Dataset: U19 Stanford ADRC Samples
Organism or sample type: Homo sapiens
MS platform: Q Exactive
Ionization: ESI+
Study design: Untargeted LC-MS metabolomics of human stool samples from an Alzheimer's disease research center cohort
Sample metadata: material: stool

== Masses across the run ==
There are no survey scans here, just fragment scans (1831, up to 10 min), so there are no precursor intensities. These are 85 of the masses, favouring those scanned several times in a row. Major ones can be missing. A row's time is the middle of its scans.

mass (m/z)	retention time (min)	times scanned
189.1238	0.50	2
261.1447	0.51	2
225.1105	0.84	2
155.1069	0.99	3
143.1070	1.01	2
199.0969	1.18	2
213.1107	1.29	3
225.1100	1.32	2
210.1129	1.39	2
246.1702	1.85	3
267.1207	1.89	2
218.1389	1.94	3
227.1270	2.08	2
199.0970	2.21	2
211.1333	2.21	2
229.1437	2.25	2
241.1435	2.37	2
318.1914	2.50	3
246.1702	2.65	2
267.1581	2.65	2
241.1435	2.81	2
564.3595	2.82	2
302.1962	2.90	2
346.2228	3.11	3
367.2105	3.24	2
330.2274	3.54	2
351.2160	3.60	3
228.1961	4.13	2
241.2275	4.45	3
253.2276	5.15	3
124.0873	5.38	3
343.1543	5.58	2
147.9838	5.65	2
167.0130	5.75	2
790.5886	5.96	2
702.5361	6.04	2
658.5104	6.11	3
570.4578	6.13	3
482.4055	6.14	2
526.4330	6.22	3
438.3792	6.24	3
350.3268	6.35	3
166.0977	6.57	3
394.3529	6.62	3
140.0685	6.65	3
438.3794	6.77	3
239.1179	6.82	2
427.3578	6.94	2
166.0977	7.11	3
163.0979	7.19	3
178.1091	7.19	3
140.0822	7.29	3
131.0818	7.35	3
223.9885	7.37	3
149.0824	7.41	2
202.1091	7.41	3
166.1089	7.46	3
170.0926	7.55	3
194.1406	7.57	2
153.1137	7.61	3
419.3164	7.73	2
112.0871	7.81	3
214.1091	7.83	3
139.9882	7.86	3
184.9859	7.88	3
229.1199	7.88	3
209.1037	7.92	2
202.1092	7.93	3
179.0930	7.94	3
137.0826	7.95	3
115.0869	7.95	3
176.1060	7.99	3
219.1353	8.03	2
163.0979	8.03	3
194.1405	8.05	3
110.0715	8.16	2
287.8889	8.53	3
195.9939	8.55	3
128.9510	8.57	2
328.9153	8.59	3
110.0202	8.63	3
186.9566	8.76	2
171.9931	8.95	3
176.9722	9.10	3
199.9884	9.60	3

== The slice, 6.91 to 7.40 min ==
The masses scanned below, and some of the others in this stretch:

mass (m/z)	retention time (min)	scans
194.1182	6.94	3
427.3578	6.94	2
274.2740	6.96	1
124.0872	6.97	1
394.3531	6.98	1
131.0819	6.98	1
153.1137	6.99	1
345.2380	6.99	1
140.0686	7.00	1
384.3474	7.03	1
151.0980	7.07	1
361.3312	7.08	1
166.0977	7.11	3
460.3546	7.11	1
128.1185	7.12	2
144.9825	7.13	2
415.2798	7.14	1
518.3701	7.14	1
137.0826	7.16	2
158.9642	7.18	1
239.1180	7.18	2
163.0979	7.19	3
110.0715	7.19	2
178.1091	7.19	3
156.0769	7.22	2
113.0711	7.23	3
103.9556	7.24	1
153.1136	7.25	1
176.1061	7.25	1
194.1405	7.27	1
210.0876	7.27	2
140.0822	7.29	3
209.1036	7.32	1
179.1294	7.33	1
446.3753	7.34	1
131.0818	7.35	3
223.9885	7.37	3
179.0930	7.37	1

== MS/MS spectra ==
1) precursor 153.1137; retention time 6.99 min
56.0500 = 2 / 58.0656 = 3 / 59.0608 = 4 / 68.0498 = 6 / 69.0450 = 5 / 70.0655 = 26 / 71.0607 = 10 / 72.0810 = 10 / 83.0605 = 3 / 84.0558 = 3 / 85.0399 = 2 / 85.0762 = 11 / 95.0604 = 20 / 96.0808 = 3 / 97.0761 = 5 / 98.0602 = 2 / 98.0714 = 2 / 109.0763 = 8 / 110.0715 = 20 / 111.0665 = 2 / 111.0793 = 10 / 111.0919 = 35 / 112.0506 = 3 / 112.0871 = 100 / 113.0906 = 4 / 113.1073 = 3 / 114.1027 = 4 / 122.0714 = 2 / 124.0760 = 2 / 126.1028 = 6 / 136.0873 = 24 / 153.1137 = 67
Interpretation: Composition C7H13N4+; not identified further. Estimated probability 0.98.
Peaks: 68.0498: C4H6N+ (C3H7N3 lost) | 69.0450: C3H5N2+ (C4H8N2 lost) | 70.0655: C4H8N+ (C3H5N3 lost) | 71.0607: C3H7N2+ (C4H6N2 lost) | 72.0810: C4H10N+ (C3H3N3 lost) | 85.0762: C4H9N2+ (C3H4N2 lost) | 95.0604: C5H7N2+ (C2H6N2 lost) | 97.0761: C5H9N2+ (C2H4N2 lost) | 109.0763: C6H9N2+ (CH4N2 lost) | 110.0715: C5H8N3+ (C2H5N lost) | 111.0919: C6H11N2+ (CH2N2 lost) | 112.0871: C5H10N3+ (C2H3N lost) | 114.1027: C5H12N3+ (C2HN lost) | 126.1028: C6H12N3+ (HCN lost) | 136.0873: C7H10N3+ (NH3 lost) | 153.1137: C7H13N4+ precursor

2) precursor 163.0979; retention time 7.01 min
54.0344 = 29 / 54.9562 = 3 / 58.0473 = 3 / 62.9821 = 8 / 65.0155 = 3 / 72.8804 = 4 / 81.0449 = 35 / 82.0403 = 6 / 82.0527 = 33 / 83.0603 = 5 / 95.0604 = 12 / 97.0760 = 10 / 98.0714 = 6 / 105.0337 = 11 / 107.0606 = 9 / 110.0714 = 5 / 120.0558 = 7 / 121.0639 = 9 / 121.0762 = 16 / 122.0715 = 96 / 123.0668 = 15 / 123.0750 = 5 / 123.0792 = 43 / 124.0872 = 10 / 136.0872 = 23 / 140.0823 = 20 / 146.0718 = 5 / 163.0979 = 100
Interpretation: Composition C8H11N4+; not identified further. Estimated probability 1.00.
Peaks: 54.0344: C3H4N+ | 81.0449: C4H5N2+ (C4H6N2 lost) | 82.0403: C3H4N3+ (C5H7N lost) | 83.0603: C4H7N2+ (C4H4N2 lost) | 95.0604: C5H7N2+ (C3H4N2 lost) | 97.0760: C5H9N2+ (C3H2N2 lost) | 98.0714: C4H8N3+ (C4H3N lost) | 107.0606: C6H7N2+ (C2H4N2 lost) | 110.0714: C5H8N3+ (C3H3N lost) | 120.0558: C6H6N3+ (C2H5N lost) | 121.0762: C7H9N2+ (CH2N2 lost) | 122.0715: C6H8N3+ (C2H3N lost) | 123.0668: C5H7N4+ (C3H4 lost) | 123.0792: C6H9N3+• | 124.0872: C6H10N3+ (C2HN lost) | 136.0872: C7H10N3+ (HCN lost) | 146.0718: C8H8N3+ (NH3 lost) | 163.0979: C8H11N4+ precursor

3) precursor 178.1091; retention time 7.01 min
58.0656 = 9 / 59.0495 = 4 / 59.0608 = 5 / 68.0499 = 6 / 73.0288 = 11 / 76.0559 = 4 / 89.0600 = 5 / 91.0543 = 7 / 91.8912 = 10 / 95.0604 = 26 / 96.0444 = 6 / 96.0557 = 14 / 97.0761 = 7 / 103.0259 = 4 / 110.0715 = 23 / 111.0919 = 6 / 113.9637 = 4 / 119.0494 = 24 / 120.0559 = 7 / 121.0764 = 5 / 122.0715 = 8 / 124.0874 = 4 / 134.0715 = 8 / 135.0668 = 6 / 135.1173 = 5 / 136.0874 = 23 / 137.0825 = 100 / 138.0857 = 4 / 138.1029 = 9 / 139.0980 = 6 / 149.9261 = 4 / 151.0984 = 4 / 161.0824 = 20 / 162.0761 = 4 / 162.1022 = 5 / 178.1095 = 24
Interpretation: Composition C8H12N5+; not identified further. Estimated probability 1.00.
Peaks: 58.0656: C3H8N+ | 59.0608: C2H7N2+ | 68.0499: C4H6N+ | 95.0604: C5H7N2+ (C3H5N3 lost) | 96.0557: C4H6N3+ (C4H6N2 lost) | 97.0761: C5H9N2+ (C3H3N3 lost) | 110.0715: C5H8N3+ (C3H4N2 lost) | 111.0919: C6H11N2+ (C2HN3 lost) | 120.0559: C6H6N3+ (C2H6N2 lost) | 121.0764: C7H9N2+ (CH3N3 lost) | 122.0715: C6H8N3+ (C2H4N2 lost) | 124.0874: C6H10N3+ (C2H2N2 lost) | 134.0715: C7H8N3+ (CH4N2 lost) | 135.0668: C6H7N4+ (C2H5N lost) | 136.0874: C7H10N3+ (CH2N2 lost) | 137.0825: C6H9N4+ (C2H3N lost) | 138.1029: C7H12N3+ (CN2 lost) | 139.0980: C6H11N4+ (C2HN lost) | 161.0824: C8H9N4+ (NH3 lost) | 178.1095: C8H12N5+ precursor

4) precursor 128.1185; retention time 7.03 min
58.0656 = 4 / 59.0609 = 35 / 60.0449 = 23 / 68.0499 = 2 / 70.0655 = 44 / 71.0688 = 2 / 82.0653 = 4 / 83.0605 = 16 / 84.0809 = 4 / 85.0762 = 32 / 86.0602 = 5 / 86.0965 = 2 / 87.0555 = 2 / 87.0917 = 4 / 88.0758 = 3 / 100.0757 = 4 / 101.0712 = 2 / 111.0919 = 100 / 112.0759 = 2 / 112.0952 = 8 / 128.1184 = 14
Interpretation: Composition C6H14N3+; not identified further. Estimated probability 1.00.
Peaks: 58.0656: C3H8N+ (C3H6N2 lost) | 59.0609: C2H7N2+ (C4H7N lost) | 70.0655: C4H8N+ (C2H6N2 lost) | 82.0653: C5H8N+ (CH6N2 lost) | 83.0605: C4H7N2+ (C2H7N lost) | 84.0809: C5H10N+ (CH4N2 lost) | 85.0762: C4H9N2+ (C2H5N lost) | 87.0917: C4H11N2+ (C2H3N lost) | 111.0919: C6H11N2+ (NH3 lost) | 128.1184: C6H14N3+ precursor
Ranked candidates for C6H13N3 [M+H]+: 2-(2-methyl-4,5-dihydroimidazol-1-yl)ethanamine, CC1=NCCN1CCN: 0.10 | other: 0.90

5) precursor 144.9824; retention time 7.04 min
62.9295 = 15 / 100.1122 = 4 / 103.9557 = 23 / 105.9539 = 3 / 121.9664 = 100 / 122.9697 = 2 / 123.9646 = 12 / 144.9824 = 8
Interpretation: Likely inorganic or metal-containing ion. Estimated probability 0.80.

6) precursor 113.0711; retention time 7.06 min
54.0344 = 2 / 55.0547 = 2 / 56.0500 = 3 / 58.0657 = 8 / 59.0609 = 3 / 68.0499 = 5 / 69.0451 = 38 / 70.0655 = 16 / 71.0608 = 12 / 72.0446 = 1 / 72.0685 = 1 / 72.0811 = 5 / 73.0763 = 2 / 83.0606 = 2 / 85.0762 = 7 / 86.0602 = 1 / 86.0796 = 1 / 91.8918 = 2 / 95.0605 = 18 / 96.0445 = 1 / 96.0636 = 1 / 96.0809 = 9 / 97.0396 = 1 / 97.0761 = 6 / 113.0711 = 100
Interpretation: Ion C5H9N2O+, likely [M+H]+ of C5H8N2O; structure open. Estimated probability 0.84.
Peaks: 54.0344: C3H4N+ (C2H5NO lost) | 55.0547: C4H7+ (CH2N2O lost) | 56.0500: C3H6N+ (C2H3NO lost) | 58.0657: C3H8N+ (C2HNO lost) | 59.0609: C2H7N2+ (C3H2O lost) | 68.0499: C4H6N+ (CH3NO lost) | 69.0451: C3H5N2+ (C2H4O lost) | 70.0655: C4H8N+ (HNCO lost) | 71.0608: C3H7N2+ (C2H2O lost) | 83.0606: C4H7N2+ (CH2O lost) | 85.0762: C4H9N2+ (CO lost) | 95.0605: C5H7N2+ (H2O lost) | 113.0711: C5H9N2O+ precursor
Ranked candidates for C5H8N2O [M+H]+: OCCn1ccnc1: 0.25 | other: 0.75

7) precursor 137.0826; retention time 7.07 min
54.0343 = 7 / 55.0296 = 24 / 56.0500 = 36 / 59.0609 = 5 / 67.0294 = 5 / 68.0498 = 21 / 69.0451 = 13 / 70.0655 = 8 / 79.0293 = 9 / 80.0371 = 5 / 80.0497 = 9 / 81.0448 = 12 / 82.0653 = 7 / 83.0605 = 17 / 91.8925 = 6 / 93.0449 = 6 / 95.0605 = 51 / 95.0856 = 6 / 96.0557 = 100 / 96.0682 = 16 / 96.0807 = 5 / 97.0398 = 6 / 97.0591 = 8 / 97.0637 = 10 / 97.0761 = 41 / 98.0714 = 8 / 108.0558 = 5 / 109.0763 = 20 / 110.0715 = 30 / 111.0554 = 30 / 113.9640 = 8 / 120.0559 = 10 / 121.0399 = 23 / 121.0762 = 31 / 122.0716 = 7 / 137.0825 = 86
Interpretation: Composition C6H9N4+; not identified further. Estimated probability 0.96.
Peaks: 54.0343: C3H4N+ (C3H5N3 lost) | 55.0296: C2H3N2+ (C4H6N2 lost) | 56.0500: C3H6N+ (C3H3N3 lost) | 59.0609: C2H7N2+ (C4H2N2 lost) | 67.0294: C3H3N2+ (C3H6N2 lost) | 68.0498: C4H6N+ (C2H3N3 lost) | 69.0451: C3H5N2+ (C3H4N2 lost) | 70.0655: C4H8N+ (C2HN3 lost) | 79.0293: C4H3N2+ (C2H6N2 lost) | 80.0497: C5H6N+ (CH3N3 lost) | 81.0448: C4H5N2+ (C2H4N2 lost) | 82.0653: C5H8N+ (CHN3 lost) | 83.0605: C4H7N2+ (C2H2N2 lost) | 93.0449: C5H5N2+ (CH4N2 lost) | 95.0605: C5H7N2+ (CH2N2 lost) | 96.0557: C4H6N3+ (C2H3N lost) | 97.0761: C5H9N2+ (CN2 lost) | 98.0714: C4H8N3+ (C2HN lost) | 108.0558: C5H6N3+ (CH3N lost) | 110.0715: C5H8N3+ (HCN lost) | 120.0559: C6H6N3+ (NH3 lost) | 137.0825: C6H9N4+ precursor

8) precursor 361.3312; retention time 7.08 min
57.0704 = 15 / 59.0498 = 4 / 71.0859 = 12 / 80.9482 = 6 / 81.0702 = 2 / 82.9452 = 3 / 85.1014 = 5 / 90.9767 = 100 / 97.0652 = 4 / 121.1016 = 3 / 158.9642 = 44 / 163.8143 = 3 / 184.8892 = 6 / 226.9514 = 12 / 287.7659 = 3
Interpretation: Ion formula probably C21H45O4+. Much of the strong signal is not assigned to this ion.

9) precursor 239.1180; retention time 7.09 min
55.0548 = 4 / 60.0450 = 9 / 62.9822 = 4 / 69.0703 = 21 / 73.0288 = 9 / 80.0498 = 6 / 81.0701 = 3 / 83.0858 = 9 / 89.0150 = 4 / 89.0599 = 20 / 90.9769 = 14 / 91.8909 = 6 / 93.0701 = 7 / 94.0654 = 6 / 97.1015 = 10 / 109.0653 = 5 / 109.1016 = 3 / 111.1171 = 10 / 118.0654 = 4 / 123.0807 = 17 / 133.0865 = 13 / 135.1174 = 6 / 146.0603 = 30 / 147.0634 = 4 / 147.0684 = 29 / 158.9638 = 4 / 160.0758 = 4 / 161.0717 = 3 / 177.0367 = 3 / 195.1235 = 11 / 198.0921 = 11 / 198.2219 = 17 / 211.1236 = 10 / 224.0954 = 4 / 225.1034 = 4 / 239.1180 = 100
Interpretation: Ion formula probably C15H15N2O+. This scan alone may not settle the call. Estimated probability 0.85.
Peaks: 55.0548: C4H7+ | 60.0450: C2H6NO+ | 69.0703: C5H9+ | 80.0498: C5H6N+ | 81.0701: C6H9+ | 93.0701: C7H9+ | 94.0654: C6H8N+ | 109.0653: C7H9O+ | 118.0654: C8H8N+ | 123.0807: C8H11O+ | 146.0603: C9H8NO+ (C6H7N lost) | 147.0684: C9H9NO+• | 160.0758: C10H10NO+ (C5H5N lost) | 161.0717: C9H9N2O+ (C6H6 lost) | 198.0921: C13H12NO+ (C2H3N lost) | 211.1236: C14H15N2+ (CO lost) | 224.0954: C14H12N2O+• | 225.1034: C14H13N2O+ (CH2 lost) | 239.1180: C15H15N2O+ precursor

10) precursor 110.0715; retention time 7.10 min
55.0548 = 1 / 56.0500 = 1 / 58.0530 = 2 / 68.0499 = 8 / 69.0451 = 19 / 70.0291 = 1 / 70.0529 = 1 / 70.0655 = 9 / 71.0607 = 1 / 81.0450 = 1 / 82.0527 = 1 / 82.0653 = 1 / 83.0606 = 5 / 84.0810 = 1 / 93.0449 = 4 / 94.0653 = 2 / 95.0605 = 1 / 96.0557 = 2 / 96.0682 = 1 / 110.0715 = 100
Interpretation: Composition C5H8N3+; not identified further. Estimated probability 1.00.
Peaks: 56.0500: C3H6N+ (C2H2N2 lost) | 68.0499: C4H6N+ (CH2N2 lost) | 69.0451: C3H5N2+ (C2H3N lost) | 70.0655: C4H8N+ (CN2 lost) | 81.0450: C4H5N2+ (CH3N lost) | 83.0606: C4H7N2+ (HCN lost) | 93.0449: C5H5N2+ (NH3 lost) | 96.0557: C4H6N3+ (CH2 lost) | 110.0715: C5H8N3+ precursor

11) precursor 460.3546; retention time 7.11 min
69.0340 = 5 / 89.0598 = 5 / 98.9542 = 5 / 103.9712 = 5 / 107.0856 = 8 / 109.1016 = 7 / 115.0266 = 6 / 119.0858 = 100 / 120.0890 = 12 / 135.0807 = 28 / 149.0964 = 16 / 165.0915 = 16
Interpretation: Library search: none. Formula candidates: C25H51NO4P+, score 0.27; C27H46N3O3+, score 0.19. Low-mass fragments fit 165.0915 C10H13O2+, 149.0964 C10H13O+, 135.0807 C9H11O+, 119.0858 C9H11+, 109.1016 C8H13+, 107.0856 C8H11+, 69.0340 C4H5O+.

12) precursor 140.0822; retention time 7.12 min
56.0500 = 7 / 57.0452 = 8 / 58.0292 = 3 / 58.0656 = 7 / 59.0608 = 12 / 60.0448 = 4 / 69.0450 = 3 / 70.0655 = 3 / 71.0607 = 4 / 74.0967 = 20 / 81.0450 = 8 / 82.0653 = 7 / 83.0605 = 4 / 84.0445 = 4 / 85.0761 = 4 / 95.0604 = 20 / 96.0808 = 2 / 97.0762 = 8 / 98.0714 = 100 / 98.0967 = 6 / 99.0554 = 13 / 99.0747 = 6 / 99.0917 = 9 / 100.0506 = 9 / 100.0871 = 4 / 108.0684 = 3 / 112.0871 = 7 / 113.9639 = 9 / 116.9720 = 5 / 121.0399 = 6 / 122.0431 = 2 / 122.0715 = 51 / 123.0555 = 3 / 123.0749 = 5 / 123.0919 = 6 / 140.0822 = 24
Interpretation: Ion C6H10N3O+, likely [M+H]+ of C6H9N3O; structure open. Estimated probability 0.83.
Peaks: 56.0500: C3H6N+ (C3H4N2O lost) | 57.0452: C2H5N2+ (C4H5NO lost) | 58.0656: C3H8N+ (C3H2N2O lost) | 59.0608: C2H7N2+ (C4H3NO lost) | 60.0448: C2H6NO+ (C4H4N2 lost) | 81.0450: C4H5N2+ (C2H5NO lost) | 82.0653: C5H8N+ (CH2N2O lost) | 83.0605: C4H7N2+ (C2H3NO lost) | 95.0604: C5H7N2+ (CH3NO lost) | 97.0762: C5H9N2+ (HNCO lost) | 98.0714: C4H8N3+ (C2H2O lost) | 99.0554: C4H7N2O+ (C2H3N lost) | 100.0506: C3H6N3O+ (C3H4 lost) | 112.0871: C5H10N3+ (CO lost) | 122.0715: C6H8N3+ (H2O lost) | 140.0822: C6H10N3O+ precursor

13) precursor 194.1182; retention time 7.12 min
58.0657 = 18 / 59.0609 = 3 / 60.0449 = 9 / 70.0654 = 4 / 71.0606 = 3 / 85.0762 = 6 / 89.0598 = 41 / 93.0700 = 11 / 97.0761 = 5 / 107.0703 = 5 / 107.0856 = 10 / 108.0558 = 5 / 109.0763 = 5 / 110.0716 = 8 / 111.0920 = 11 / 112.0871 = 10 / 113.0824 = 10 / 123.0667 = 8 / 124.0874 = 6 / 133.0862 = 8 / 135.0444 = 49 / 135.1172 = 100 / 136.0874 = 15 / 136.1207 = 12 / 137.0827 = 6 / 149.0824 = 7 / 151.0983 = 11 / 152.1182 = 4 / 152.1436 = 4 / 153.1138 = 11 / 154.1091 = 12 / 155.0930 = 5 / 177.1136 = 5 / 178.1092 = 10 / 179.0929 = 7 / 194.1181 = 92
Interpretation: Ion formula probably C11H16NO2+. This scan alone may not settle the call. Estimated probability 0.74.
Peaks: 58.0657: C3H8N+ | 60.0449: C2H6NO+ | 70.0654: C4H8N+ | 93.0700: C7H9+ | 107.0856: C8H11+ (C3H5NO2 lost) | 135.0444: C8H7O2+ (C3H9N lost) | 135.1172: C10H15+ (CHNO2 lost) | 194.1181: C11H16NO2+ precursor
Ranked candidates: (3-carboxyphenyl)methyl-trimethylazanium, C[N+](C)(C)Cc1cccc(C(=O)O)c1 as [M]+: 0.21 | (4-carboxyphenyl)methyl-trimethylazanium, C[N+](C)(C)Cc1ccc(C(=O)O)cc1 as [M]+: 0.11 | 1,3-Benzodioxolylbutanamine, CCC(N)Cc1ccc2c(c1)OCO2 as [M+H]+: 0.05 | other: 0.63

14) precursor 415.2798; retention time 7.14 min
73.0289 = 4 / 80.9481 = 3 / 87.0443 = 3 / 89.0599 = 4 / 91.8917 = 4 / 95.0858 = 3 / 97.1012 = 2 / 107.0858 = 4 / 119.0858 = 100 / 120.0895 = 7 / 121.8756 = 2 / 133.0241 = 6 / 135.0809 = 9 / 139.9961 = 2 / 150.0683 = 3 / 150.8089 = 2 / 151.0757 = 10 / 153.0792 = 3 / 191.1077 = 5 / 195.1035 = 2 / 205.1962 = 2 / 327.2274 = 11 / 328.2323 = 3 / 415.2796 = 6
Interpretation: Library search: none. Formula candidates: C21H39N2O6+, score 0.15. Low-mass fragments fit 151.0757 C9H11O2+, 135.0809 C9H11O+, 119.0858 C9H11+.

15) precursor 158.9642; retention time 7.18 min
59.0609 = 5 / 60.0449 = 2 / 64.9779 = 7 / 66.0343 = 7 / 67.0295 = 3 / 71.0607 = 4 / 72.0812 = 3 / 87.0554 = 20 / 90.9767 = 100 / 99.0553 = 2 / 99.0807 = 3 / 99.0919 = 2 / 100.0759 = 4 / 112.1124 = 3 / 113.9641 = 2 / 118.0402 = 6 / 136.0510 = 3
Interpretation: Likely salt cluster ion. This scan alone may not settle the call. Estimated probability 0.78.

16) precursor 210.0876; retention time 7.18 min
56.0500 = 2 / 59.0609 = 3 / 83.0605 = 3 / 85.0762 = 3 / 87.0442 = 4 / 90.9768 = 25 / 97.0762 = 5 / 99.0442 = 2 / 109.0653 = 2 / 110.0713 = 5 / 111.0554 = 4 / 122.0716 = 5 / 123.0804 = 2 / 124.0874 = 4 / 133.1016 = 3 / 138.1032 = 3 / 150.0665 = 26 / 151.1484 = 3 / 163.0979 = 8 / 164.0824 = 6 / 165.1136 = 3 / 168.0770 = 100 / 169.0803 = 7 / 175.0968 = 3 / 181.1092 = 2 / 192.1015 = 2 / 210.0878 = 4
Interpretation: Composition C9H12N3O3+; not identified further. Estimated probability 0.99.
Peaks: 87.0442: C4H7O2+ | 97.0762: C5H9N2+ | 110.0713: C5H8N3+ | 122.0716: C6H8N3+ (C3H4O3 lost) | 124.0874: C6H10N3+ (C3H2O3 lost) | 150.0665: C7H8N3O+ (C2H4O2 lost) | 164.0824: C8H10N3O+ (CH2O2 lost) | 168.0770: C7H10N3O2+ (C2H2O lost) | 210.0878: C9H12N3O3+ precursor

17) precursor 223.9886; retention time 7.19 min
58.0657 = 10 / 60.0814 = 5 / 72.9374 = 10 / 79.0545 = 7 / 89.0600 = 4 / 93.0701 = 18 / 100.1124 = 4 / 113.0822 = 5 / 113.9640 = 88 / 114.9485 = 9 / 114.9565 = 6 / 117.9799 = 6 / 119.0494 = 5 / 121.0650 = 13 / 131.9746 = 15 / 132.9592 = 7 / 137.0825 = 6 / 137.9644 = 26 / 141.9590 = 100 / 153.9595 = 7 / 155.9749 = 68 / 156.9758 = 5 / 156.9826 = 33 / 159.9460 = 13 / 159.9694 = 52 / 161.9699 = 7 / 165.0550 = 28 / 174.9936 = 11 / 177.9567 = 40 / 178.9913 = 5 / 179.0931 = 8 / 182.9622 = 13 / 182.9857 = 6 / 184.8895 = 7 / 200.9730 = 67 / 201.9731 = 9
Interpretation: Likely inorganic or metal-containing ion. Estimated probability 0.80.

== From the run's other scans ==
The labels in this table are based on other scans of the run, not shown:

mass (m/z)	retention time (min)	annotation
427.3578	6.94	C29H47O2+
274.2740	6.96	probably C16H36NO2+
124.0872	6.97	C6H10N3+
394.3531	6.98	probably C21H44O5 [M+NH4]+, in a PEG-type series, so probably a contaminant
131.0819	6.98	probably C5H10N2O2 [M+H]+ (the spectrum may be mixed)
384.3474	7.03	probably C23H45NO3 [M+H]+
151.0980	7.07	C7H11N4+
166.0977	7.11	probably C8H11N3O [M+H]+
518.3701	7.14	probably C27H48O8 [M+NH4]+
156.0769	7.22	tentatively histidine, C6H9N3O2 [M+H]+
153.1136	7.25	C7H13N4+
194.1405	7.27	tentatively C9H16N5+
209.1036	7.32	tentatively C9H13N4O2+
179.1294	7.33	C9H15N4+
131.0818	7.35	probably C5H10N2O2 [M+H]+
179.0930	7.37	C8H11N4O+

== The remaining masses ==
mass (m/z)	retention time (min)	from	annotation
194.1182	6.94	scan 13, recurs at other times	tentatively C11H16NO2+ (perhaps background, or a peak's tail)
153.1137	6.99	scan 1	C7H13N4+
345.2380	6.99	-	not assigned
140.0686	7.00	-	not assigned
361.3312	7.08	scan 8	tentatively C21H45O4+ (the spectrum may be mixed)
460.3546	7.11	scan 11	not assigned
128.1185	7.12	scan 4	C6H14N3+
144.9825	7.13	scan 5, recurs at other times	probably an inorganic or metal-containing ion (perhaps background, or a peak's tail)
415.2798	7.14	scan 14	not assigned
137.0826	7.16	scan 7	C6H9N4+
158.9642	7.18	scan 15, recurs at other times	probably a salt cluster ion (perhaps background, or a peak's tail)
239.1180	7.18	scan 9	tentatively C15H15N2O+
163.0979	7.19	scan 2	C8H11N4+
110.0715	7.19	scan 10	C5H8N3+
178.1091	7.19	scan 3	C8H12N5+
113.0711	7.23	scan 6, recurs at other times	probably C5H8N2O [M+H]+ (perhaps background, or a peak's tail)
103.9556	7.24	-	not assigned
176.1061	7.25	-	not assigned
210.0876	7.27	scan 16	C9H12N3O3+
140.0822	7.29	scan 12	probably C6H9N3O [M+H]+
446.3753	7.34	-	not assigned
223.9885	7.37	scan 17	probably an inorganic or metal-containing ion